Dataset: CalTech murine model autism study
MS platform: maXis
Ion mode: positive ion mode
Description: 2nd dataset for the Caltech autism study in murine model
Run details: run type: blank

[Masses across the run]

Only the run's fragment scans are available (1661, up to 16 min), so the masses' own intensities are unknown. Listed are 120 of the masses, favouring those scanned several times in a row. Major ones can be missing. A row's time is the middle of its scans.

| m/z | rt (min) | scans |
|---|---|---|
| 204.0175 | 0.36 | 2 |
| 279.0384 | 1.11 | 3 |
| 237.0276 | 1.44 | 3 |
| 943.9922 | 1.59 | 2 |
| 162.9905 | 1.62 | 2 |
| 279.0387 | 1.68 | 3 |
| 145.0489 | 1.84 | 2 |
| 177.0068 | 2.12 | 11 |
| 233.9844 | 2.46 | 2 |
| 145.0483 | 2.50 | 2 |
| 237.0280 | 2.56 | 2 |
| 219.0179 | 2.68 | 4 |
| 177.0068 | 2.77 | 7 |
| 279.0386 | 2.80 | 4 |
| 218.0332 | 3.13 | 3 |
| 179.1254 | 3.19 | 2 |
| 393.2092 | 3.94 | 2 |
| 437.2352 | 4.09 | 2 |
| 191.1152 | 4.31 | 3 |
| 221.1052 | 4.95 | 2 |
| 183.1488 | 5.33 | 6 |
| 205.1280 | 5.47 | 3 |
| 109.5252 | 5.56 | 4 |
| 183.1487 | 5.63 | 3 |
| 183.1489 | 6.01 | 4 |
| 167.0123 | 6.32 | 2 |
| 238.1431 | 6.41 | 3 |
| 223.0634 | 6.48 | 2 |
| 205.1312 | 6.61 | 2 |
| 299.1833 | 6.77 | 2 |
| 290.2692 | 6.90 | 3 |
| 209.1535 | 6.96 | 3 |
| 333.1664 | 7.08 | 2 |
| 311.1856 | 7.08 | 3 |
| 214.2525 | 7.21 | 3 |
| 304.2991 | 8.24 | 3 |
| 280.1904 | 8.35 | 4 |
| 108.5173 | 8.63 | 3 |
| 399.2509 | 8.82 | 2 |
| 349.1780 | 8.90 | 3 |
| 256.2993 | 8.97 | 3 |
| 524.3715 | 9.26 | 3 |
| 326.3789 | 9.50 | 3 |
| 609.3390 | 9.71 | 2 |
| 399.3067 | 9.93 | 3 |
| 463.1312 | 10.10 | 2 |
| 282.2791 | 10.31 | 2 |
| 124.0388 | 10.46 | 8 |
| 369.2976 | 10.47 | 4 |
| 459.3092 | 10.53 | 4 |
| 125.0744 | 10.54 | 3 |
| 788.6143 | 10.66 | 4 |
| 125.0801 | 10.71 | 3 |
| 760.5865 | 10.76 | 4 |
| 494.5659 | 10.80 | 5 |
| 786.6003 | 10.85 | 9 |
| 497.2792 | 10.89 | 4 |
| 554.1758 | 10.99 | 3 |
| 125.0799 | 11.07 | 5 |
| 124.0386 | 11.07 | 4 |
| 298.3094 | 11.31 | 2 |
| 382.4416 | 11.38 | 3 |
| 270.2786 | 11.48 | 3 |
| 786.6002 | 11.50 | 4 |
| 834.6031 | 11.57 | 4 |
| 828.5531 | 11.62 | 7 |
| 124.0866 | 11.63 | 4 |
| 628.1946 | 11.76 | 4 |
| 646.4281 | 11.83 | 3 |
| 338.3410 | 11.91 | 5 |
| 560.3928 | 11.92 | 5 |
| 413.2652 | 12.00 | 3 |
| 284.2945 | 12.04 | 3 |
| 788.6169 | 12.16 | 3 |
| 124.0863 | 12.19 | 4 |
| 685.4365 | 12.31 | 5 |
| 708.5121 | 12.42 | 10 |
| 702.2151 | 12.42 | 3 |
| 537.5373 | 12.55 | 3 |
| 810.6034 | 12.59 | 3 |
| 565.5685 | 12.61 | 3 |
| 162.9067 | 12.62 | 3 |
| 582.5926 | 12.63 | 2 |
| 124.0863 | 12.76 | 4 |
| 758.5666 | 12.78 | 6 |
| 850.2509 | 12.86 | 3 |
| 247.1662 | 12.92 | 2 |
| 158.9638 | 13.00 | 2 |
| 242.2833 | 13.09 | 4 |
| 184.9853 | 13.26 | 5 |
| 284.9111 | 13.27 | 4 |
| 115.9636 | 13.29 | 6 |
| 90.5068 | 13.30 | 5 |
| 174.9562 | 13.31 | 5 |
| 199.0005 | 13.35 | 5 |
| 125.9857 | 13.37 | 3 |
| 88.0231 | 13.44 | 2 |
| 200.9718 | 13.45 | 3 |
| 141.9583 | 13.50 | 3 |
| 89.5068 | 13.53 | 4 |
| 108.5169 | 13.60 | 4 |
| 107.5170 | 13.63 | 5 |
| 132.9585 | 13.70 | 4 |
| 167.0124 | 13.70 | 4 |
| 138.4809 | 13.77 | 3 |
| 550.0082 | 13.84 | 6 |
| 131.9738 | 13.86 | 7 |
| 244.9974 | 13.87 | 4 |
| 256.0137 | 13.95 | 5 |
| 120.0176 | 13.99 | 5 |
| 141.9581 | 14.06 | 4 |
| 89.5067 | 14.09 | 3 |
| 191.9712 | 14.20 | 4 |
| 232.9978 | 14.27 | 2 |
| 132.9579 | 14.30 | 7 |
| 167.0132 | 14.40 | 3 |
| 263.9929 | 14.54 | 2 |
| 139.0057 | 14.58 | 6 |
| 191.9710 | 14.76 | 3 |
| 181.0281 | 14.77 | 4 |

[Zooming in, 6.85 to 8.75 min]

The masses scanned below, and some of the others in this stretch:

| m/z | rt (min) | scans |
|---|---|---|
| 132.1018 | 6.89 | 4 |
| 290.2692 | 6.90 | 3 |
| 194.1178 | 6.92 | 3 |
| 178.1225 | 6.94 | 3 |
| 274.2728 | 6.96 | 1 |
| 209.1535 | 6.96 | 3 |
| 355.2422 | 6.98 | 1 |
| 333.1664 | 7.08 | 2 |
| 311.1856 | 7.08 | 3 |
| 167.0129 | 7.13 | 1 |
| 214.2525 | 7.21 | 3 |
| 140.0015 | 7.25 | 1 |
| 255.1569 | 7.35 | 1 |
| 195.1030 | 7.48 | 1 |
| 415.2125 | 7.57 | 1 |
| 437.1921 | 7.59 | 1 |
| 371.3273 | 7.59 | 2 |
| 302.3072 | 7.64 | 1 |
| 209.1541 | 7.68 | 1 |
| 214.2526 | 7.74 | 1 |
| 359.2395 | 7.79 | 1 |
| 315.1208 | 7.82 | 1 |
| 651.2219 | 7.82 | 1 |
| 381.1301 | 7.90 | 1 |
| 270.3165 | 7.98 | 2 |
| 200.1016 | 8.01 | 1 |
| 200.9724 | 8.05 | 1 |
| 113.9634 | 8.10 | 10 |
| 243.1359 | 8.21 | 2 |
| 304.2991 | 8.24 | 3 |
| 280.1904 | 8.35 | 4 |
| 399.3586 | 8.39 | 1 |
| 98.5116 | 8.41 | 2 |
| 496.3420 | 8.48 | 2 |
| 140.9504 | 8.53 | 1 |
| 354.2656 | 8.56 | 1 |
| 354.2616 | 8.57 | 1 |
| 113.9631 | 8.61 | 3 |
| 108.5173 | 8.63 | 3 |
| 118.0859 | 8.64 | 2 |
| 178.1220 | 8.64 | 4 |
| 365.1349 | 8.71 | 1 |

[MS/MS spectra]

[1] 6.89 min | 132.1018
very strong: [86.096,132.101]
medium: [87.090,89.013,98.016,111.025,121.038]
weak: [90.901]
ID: Ion C6H14NO2+, likely [M+H]+ of C6H13NO2; structure open. Class: Carboxylic acids and derivatives.
Peaks: 86.096 = C5H12N+; 132.101 = C6H14NO2+ precursor
Chance of each structure for C6H13NO2 [M+H]+: Isoleucine, CCC(C)C(N)C(=O)O, p=13%; Leucine, CC(C)CC(N)C(=O)O, p=5%; none of these, p=82%

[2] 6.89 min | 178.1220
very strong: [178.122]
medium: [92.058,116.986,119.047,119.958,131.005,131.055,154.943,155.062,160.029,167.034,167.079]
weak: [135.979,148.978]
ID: Best ion formula, uncertain: C11H16NO+. A better scan would help confirm this.

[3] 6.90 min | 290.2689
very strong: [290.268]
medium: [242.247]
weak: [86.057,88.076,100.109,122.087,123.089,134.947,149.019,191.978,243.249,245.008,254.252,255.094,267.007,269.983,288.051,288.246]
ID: Best ion formula, uncertain: C16H36NO3+.
Peaks: 88.076 = C4H10NO+; 242.247 = C15H32NO+; 290.268 = C16H36NO3+ precursor

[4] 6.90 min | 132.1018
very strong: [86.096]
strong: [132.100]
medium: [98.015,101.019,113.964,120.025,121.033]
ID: Ion C6H14NO2+, likely [M+H]+ of C6H13NO2; structure open. Class: Carboxylic acids and derivatives. A better scan would help confirm this.
Peaks: 86.096 = C5H12N+
Chance of each structure for C6H13NO2 [M+H]+: Isoleucine, CCC(C)C(N)C(=O)O, p=11%; Leucine, CC(C)CC(N)C(=O)O, p=5%; none of these, p=84%

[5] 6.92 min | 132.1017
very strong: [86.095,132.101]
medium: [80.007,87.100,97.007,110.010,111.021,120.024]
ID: Best ion formula, uncertain: C6H14NO2+. A better scan would help confirm this.

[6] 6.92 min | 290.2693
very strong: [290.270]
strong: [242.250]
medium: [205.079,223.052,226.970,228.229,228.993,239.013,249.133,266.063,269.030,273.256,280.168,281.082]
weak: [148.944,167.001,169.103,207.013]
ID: Best ion formula, uncertain: C16H36NO3+.

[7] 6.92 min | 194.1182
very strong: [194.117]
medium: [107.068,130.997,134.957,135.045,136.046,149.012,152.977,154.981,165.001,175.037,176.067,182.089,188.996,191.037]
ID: Best ion formula, uncertain: C11H16NO2+. A better scan would help confirm this.

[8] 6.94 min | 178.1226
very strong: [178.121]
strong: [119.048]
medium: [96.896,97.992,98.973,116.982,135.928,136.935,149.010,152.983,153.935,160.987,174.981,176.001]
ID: Best ion formula, uncertain: C11H16NO+.

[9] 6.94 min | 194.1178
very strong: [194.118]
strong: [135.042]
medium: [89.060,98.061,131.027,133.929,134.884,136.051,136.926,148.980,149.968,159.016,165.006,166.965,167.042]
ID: Best ion formula, uncertain: C11H16NO2+. Some main peaks are unassigned, so the spectrum may be mixed.

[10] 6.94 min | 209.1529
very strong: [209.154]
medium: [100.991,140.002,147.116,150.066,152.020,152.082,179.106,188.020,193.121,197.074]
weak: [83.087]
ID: Best ion formula, uncertain: C13H21O2+. May be an in-source fragment.

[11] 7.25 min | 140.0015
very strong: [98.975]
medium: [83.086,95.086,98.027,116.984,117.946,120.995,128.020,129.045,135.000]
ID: Reads as inorganic or metal-containing ion.

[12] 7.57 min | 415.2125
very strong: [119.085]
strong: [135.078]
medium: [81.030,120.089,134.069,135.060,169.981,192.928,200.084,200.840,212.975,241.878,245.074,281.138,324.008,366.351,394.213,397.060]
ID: Ion formula C24H31O6+; adduct and structure open. A better scan would help confirm this.
Peaks: 119.085 = C9H11+; 281.138 = C15H21O5+

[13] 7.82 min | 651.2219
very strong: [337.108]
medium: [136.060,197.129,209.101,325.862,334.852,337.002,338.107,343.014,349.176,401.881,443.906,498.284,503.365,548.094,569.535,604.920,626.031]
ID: Tentatively Diethylene glycol dibenzoate, O=C(OCCOCCOC(=O)c1ccccc1)c1ccccc1 (C18H18O5, [2M+Na]+). Another ion of the same compound would help confirm this.
Peaks: 209.101 = C8H17O6+

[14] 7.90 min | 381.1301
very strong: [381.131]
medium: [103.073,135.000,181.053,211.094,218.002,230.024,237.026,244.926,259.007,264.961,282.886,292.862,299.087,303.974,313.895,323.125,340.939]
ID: Best ion formula, uncertain: C20H22NaO6+. Another ion of the same compound would help confirm this.

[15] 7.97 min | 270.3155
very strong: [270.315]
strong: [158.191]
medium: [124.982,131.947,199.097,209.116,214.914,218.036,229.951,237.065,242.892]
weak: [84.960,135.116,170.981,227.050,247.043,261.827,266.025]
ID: Best ion formula, uncertain: C18H40N+.

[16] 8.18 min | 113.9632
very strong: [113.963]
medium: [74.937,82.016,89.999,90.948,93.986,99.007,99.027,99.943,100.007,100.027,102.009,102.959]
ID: Likely iron adduct ion: FeC2H4NO+. A better scan would help confirm this.

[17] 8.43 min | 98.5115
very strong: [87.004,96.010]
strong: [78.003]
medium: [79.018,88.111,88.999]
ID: Not annotated.

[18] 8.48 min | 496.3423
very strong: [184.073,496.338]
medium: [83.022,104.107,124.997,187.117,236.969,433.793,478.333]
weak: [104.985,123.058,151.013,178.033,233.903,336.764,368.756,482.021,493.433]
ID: Level 3: LPC 16:0 | C24H50NO7P | [M+H]+.
Peaks: 104.107 = C5H14NO+; 184.073 = C5H15NO4P+; 496.338 = C24H51NO7P+ precursor

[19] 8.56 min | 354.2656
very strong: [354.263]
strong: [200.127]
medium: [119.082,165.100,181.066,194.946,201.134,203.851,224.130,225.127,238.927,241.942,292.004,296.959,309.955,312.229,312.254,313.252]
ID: Best ion formula, uncertain: C20H36NO4+. A better scan would help confirm this.

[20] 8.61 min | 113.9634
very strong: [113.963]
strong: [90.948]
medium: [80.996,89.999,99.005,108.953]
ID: Reads as inorganic or metal-containing ion. A better scan would help confirm this.

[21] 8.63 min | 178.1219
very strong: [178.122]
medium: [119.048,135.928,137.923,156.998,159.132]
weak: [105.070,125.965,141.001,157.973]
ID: Ion formula C11H16NO+; adduct and structure open. A better scan would help confirm this.

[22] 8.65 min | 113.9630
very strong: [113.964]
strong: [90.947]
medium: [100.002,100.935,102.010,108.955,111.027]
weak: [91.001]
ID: Reads as inorganic or metal-containing ion.

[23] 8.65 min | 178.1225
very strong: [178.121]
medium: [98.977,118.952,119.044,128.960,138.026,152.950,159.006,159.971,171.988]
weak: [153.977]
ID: Ion formula C11H16NO+; adduct and structure open. A better scan would help confirm this.

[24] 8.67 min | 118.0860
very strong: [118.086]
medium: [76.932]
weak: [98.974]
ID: Best ion formula, uncertain: C5H12NO2+. A better scan would help confirm this.

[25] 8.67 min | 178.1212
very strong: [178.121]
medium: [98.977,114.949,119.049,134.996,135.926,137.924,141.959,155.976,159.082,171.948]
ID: Ion formula C11H16NO+; adduct and structure open. A better scan would help confirm this.

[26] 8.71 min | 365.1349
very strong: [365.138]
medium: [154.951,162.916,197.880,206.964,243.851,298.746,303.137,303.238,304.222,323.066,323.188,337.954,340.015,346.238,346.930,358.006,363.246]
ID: Ion formula C20H22NaO5+; adduct and structure open. Another ion of the same compound would help confirm this. Some main peaks are unassigned, so the spectrum may be mixed.

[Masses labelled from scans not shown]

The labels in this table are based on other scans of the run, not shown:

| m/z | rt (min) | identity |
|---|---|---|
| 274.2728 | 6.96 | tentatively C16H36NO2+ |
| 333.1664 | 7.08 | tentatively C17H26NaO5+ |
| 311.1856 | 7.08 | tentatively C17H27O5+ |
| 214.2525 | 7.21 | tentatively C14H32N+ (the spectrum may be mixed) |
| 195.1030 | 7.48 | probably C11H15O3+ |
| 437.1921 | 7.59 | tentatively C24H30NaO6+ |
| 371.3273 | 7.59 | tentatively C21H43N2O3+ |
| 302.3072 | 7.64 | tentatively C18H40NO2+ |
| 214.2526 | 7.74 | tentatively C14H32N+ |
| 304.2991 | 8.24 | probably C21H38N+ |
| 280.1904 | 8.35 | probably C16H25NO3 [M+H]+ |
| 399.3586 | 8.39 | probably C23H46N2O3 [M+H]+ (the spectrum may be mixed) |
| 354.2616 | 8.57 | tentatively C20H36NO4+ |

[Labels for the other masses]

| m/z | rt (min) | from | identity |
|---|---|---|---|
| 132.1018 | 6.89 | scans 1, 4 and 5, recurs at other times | probably C6H13NO2 [M+H]+ (perhaps background, or a peak's tail) |
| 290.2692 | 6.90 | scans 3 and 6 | tentatively C16H36NO3+ |
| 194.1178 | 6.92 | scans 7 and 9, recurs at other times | tentatively C11H16NO2+ (perhaps background, or a peak's tail) |
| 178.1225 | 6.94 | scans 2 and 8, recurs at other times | tentatively C11H16NO+ (perhaps background, or a peak's tail) |
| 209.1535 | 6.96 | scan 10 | tentatively C13H21O2+ |
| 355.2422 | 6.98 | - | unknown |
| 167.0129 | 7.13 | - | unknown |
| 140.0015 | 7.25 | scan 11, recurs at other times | probably an inorganic or metal-containing ion (perhaps background, or a peak's tail) |
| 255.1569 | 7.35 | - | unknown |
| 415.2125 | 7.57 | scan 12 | probably C24H31O6+ |
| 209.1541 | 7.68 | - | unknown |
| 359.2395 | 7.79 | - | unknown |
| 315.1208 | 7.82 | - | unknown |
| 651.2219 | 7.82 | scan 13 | tentatively Diethylene glycol dibenzoate, C18H18O5 [2M+Na]+, usually a lab contaminant |
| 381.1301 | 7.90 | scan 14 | tentatively C20H22NaO6+ |
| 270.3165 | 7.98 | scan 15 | tentatively C18H40N+ |
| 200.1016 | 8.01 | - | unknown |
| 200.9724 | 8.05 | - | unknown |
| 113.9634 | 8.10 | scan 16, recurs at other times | probably an iron adduct ion (perhaps background, or a peak's tail) |
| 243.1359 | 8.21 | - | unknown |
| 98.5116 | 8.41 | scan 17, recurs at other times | unknown (perhaps background, or a peak's tail) |
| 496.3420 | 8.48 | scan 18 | LPC 16:0, C24H50NO7P [M+H]+ |
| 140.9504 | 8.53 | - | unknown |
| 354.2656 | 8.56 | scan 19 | tentatively C20H36NO4+ |
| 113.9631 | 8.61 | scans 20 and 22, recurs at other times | probably an inorganic or metal-containing ion (perhaps background, or a peak's tail) |
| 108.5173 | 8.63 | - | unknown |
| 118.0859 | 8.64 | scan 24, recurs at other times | tentatively C5H12NO2+ (perhaps background, or a peak's tail) |
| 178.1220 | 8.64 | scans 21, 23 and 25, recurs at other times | probably C11H16NO+ (perhaps background, or a peak's tail) |
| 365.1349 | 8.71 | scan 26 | probably C20H22NaO5+ (the spectrum may be mixed) |